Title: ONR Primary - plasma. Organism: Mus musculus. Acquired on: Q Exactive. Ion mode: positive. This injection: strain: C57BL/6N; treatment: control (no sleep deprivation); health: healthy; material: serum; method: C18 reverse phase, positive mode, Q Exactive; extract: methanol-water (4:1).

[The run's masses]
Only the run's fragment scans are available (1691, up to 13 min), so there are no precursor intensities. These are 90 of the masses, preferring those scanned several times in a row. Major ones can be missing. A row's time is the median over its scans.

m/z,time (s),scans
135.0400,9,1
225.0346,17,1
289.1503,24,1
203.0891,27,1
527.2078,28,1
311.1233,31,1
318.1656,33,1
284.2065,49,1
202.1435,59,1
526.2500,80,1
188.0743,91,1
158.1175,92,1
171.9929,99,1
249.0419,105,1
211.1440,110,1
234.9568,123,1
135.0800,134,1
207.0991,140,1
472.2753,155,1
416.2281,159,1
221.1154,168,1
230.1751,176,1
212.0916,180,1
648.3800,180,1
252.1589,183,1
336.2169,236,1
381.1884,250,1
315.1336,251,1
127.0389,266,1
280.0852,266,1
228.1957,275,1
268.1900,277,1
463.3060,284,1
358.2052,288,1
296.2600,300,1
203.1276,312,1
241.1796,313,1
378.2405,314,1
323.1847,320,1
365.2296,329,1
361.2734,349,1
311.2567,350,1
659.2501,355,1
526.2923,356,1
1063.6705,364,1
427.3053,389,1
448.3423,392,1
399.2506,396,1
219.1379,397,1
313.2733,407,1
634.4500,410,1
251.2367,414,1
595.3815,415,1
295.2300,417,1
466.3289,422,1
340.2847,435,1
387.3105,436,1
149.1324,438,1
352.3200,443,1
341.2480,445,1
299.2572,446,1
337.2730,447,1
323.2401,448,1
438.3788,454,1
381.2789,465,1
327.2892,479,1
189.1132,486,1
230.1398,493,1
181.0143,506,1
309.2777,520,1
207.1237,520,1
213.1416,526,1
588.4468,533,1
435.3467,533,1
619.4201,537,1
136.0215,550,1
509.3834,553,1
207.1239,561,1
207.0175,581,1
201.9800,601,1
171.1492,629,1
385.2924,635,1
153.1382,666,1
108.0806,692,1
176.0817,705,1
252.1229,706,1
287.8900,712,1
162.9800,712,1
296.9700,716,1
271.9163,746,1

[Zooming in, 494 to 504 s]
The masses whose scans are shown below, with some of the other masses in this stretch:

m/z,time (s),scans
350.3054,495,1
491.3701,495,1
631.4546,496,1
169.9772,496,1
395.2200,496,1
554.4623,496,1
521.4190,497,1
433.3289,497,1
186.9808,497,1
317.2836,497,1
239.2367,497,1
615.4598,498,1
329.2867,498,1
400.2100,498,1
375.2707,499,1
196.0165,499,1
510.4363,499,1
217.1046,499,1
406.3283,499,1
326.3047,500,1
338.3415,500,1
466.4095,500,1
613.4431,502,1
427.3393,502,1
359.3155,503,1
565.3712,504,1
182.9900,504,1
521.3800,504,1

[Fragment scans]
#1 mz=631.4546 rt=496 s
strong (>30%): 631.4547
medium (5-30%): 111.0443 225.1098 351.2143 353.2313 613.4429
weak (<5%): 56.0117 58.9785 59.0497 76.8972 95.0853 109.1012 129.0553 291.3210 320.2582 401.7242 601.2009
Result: Tentative composition C36H64NaO7+. This scan alone may not settle the call.
Assigned peaks:
  631.4547 C36H64NaO7+ (precursor)
  613.4429 C36H62NaO6+
  351.2143 C18H32NaO5+
  225.1098 C10H18NaO4+
  129.0553 C6H9O3+
  111.0443 C6H7O2+
  109.1012 C8H13+
  95.0853 C7H11+
  59.0497 C3H7O+

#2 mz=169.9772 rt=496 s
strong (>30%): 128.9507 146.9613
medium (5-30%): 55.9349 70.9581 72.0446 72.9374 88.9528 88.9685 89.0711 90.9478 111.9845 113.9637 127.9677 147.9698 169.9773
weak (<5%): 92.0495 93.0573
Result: Reads as inorganic or metal-containing ion.

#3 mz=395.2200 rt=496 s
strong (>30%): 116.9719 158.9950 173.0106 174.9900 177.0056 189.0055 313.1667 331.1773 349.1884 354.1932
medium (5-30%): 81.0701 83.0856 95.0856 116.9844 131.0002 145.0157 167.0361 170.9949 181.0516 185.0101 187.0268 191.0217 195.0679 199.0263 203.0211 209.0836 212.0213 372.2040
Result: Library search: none. No formula scored well. By mass alone: 95.0856 C7H11+, 83.0856 C6H11+, 81.0701 C6H9+.

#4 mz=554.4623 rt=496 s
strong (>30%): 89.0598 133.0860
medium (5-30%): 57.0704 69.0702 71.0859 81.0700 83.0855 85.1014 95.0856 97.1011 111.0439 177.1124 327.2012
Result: [M+NH4]+ of C29H60O8; a weak lead is CCCCCCCCCCCCCCCOCCOCCOCCOCCOCCOCCOCCO or something close to it. Likely class: Organooxygen compounds.
Assigned peaks:
  327.2012 C14H31O8+
  111.0439 C6H7O2+
  97.1011 C7H13+
  95.0856 C7H11+
  85.1014 C6H13+
  83.0855 C6H11+
  81.0700 C6H9+
  71.0859 C5H11+
  69.0702 C5H9+
  57.0704 C4H9+

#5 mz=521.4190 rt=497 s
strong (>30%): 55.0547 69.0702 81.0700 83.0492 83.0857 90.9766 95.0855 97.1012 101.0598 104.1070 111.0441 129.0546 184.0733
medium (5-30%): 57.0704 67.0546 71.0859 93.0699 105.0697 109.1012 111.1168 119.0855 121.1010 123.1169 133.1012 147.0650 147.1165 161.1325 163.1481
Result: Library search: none. No formula scored well. By mass alone: 163.1481 C12H19+, 161.1325 C12H17+, 147.1165 C11H15+, 133.1012 C10H13+, 129.0546 C6H9O3+, 123.1169 C9H15+, 121.1010 C9H13+, 119.0855 C9H11+, 111.1168 C8H15+, 111.0441 C6H7O2+, 109.1012 C8H13+, 105.0697 C8H9+, 104.1070 C5H14NO+, 101.0598 C5H9O2+, 97.1012 C7H13+, 95.0855 C7H11+, 93.0699 C7H9+, 83.0857 C6H11+, 83.0492 C5H7O+, 81.0700 C6H9+, 71.0859 C5H11+, 69.0702 C5H9+, 67.0546 C5H7+, 57.0704 C4H9+, 55.0547 C4H7+.

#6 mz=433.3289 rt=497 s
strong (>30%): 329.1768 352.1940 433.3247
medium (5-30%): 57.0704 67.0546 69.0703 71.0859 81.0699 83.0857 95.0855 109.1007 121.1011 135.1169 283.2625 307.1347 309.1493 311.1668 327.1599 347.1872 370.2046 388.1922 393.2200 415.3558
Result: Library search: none. No formula scored well. By mass alone: 135.1169 C10H15+, 121.1011 C9H13+, 109.1007 C8H13+, 95.0855 C7H11+, 83.0857 C6H11+, 81.0699 C6H9+, 71.0859 C5H11+, 69.0703 C5H9+, 67.0546 C5H7+, 57.0704 C4H9+.

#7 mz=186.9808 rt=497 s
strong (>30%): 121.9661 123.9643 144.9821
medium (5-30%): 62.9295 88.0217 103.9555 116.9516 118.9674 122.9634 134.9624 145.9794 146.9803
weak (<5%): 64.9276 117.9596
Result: Reads as inorganic or metal-containing ion.

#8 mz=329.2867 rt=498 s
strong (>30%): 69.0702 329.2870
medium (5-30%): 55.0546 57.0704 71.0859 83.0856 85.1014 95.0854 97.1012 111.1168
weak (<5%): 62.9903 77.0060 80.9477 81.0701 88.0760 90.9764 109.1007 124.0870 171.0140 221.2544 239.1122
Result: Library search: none. No formula scored well. By mass alone: 124.0870 C6H10N3+, 111.1168 C8H15+, 109.1007 C8H13+, 97.1012 C7H13+, 95.0854 C7H11+, 88.0760 C4H10NO+, 85.1014 C6H13+, 83.0856 C6H11+, 81.0701 C6H9+, 71.0859 C5H11+, 69.0702 C5H9+, 57.0704 C4H9+, 55.0546 C4H7+.

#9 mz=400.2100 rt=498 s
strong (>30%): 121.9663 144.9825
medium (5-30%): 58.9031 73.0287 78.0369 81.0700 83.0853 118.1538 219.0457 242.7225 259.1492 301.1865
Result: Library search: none. No formula scored well. By mass alone: 83.0853 C6H11+, 81.0700 C6H9+, 73.0287 C3H5O2+.

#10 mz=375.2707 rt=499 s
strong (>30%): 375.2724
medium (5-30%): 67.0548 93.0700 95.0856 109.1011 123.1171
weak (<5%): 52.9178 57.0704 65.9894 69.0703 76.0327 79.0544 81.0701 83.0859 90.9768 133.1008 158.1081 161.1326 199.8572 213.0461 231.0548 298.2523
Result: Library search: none. No formula scored well. By mass alone: 161.1326 C12H17+, 133.1008 C10H13+, 123.1171 C9H15+, 109.1011 C8H13+, 95.0856 C7H11+, 93.0700 C7H9+, 83.0859 C6H11+, 81.0701 C6H9+, 79.0544 C6H7+, 69.0703 C5H9+, 67.0548 C5H7+, 57.0704 C4H9+.

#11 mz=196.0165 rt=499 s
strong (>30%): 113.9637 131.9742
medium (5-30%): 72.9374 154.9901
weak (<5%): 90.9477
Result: Reads as inorganic or metal-containing ion.

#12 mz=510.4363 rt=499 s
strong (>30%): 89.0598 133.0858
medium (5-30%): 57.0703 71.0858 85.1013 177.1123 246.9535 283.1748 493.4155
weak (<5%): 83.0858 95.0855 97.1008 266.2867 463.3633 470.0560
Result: [M+NH4]+ of C27H56O7; a weak lead is CCCCCCCCCCCCCCCOCCOCCOCCOCCOCCOCCO or something close to it. Likely class: Organooxygen compounds.
Assigned peaks:
  283.1748 C12H27O7+
  97.1008 C7H13+
  95.0855 C7H11+
  85.1013 C6H13+
  83.0858 C6H11+
  71.0858 C5H11+
  57.0703 C4H9+

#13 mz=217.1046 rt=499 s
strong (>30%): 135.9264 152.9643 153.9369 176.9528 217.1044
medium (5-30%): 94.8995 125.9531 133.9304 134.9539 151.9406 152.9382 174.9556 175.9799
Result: Reads as inorganic or metal-containing ion. This scan alone may not settle the call.

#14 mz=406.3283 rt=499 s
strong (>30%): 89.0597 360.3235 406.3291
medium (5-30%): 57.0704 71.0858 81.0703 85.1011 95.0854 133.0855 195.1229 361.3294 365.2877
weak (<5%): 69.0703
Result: Tentative composition C23H45NNaO3+. This ion alone may not settle the call.
Assigned peaks:
  406.3291 C23H45NNaO3+ (precursor)
  360.3235 C22H43NNaO+
  95.0854 C7H11+
  85.1011 C6H13+
  81.0703 C6H9+
  71.0858 C5H11+
  69.0703 C5H9+
  57.0704 C4H9+

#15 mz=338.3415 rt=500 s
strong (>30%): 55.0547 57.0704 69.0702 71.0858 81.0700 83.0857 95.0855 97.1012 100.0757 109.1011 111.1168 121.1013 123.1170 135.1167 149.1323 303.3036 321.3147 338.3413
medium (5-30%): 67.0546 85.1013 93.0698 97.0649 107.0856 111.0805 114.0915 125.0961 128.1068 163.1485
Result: C22H44NO+; most likely C22H43NO as [M+H]+. No structure assigned. Likely class: Fatty Acyls.
Assigned peaks:
  338.3413 C22H44NO+ (precursor)
  321.3147 C22H41O+
  303.3036 C22H39+
  163.1485 C12H19+
  149.1323 C11H17+
  135.1167 C10H15+
  128.1068 C7H14NO+
  125.0961 C8H13O+
  123.1170 C9H15+
  121.1013 C9H13+
  114.0915 C6H12NO+
  111.1168 C8H15+
  111.0805 C7H11O+
  109.1011 C8H13+
  107.0856 C8H11+
  100.0757 C5H10NO+
  97.1012 C7H13+
  97.0649 C6H9O+
  95.0855 C7H11+
  93.0698 C7H9+
  85.1013 C6H13+
  83.0857 C6H11+
  81.0700 C6H9+
  71.0858 C5H11+
  69.0702 C5H9+
  67.0546 C5H7+
  57.0704 C4H9+
  55.0547 C4H7+

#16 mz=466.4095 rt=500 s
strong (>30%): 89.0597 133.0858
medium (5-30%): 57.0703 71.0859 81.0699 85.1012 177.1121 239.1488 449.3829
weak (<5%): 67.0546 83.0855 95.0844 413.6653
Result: [M+NH4]+ of C25H52O6; a weak lead is CCCCCCCCCCCCCCCOCCOCCOCCOCCOCCO or something close to it. Likely class: Organooxygen compounds.
Assigned peaks:
  449.3829 C25H53O6+
  239.1488 C10H23O6+
  85.1012 C6H13+
  83.0855 C6H11+
  81.0699 C6H9+
  71.0859 C5H11+
  67.0546 C5H7+
  57.0703 C4H9+

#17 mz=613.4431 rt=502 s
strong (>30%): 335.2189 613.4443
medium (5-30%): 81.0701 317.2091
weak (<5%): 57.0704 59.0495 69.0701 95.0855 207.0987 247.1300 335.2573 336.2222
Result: Tentative composition C36H62NaO6+.
Assigned peaks:
  613.4443 C36H62NaO6+ (precursor)
  335.2573 C21H35O3+
  335.2189 C18H32NaO4+
  317.2091 C18H30NaO3+
  247.1300 C13H20NaO3+
  207.0987 C10H16NaO3+
  95.0855 C7H11+
  81.0701 C6H9+
  69.0701 C5H9+
  59.0495 C3H7O+
  57.0704 C4H9+

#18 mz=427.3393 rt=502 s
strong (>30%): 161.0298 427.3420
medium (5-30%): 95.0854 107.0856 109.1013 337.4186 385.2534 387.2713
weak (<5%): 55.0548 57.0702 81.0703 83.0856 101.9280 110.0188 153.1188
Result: Ion formula C23H48NaO5+; adduct and structure open. This ion alone may not settle the call.

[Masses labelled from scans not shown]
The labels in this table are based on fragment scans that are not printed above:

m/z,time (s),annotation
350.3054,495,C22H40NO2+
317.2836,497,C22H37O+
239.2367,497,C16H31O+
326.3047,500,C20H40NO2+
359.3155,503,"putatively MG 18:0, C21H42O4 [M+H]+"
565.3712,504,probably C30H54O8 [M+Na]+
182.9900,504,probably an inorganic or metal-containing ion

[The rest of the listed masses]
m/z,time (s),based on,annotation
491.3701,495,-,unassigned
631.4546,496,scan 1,tentatively C36H64NaO7+
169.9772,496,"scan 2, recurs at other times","probably an inorganic or metal-containing ion (perhaps background, or a peak's tail)"
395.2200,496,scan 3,unassigned
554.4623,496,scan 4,"tentatively CCCCCCCCCCCCCCCOCCOCCOCCOCCOCCOCCOCCO or an isomer, C29H60O8 [M+NH4]+, usually a lab contaminant"
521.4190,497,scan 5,unassigned
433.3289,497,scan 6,unassigned
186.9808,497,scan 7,probably an inorganic or metal-containing ion
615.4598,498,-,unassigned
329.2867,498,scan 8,unassigned
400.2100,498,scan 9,unassigned
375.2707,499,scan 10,unassigned
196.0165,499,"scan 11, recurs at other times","probably an inorganic or metal-containing ion (perhaps background, or a peak's tail)"
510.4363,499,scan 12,"tentatively CCCCCCCCCCCCCCCOCCOCCOCCOCCOCCOCCO or an isomer, C27H56O7 [M+NH4]+, usually a lab contaminant"
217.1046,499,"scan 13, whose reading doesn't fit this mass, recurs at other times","unassigned (perhaps background, or a peak's tail)"
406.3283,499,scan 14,tentatively C23H45NNaO3+
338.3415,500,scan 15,probably C22H43NO [M+H]+
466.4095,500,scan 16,"tentatively CCCCCCCCCCCCCCCOCCOCCOCCOCCOCCO or an isomer, C25H52O6 [M+NH4]+, usually a lab contaminant"
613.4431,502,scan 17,tentatively C36H62NaO6+
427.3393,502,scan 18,probably C23H48NaO5+
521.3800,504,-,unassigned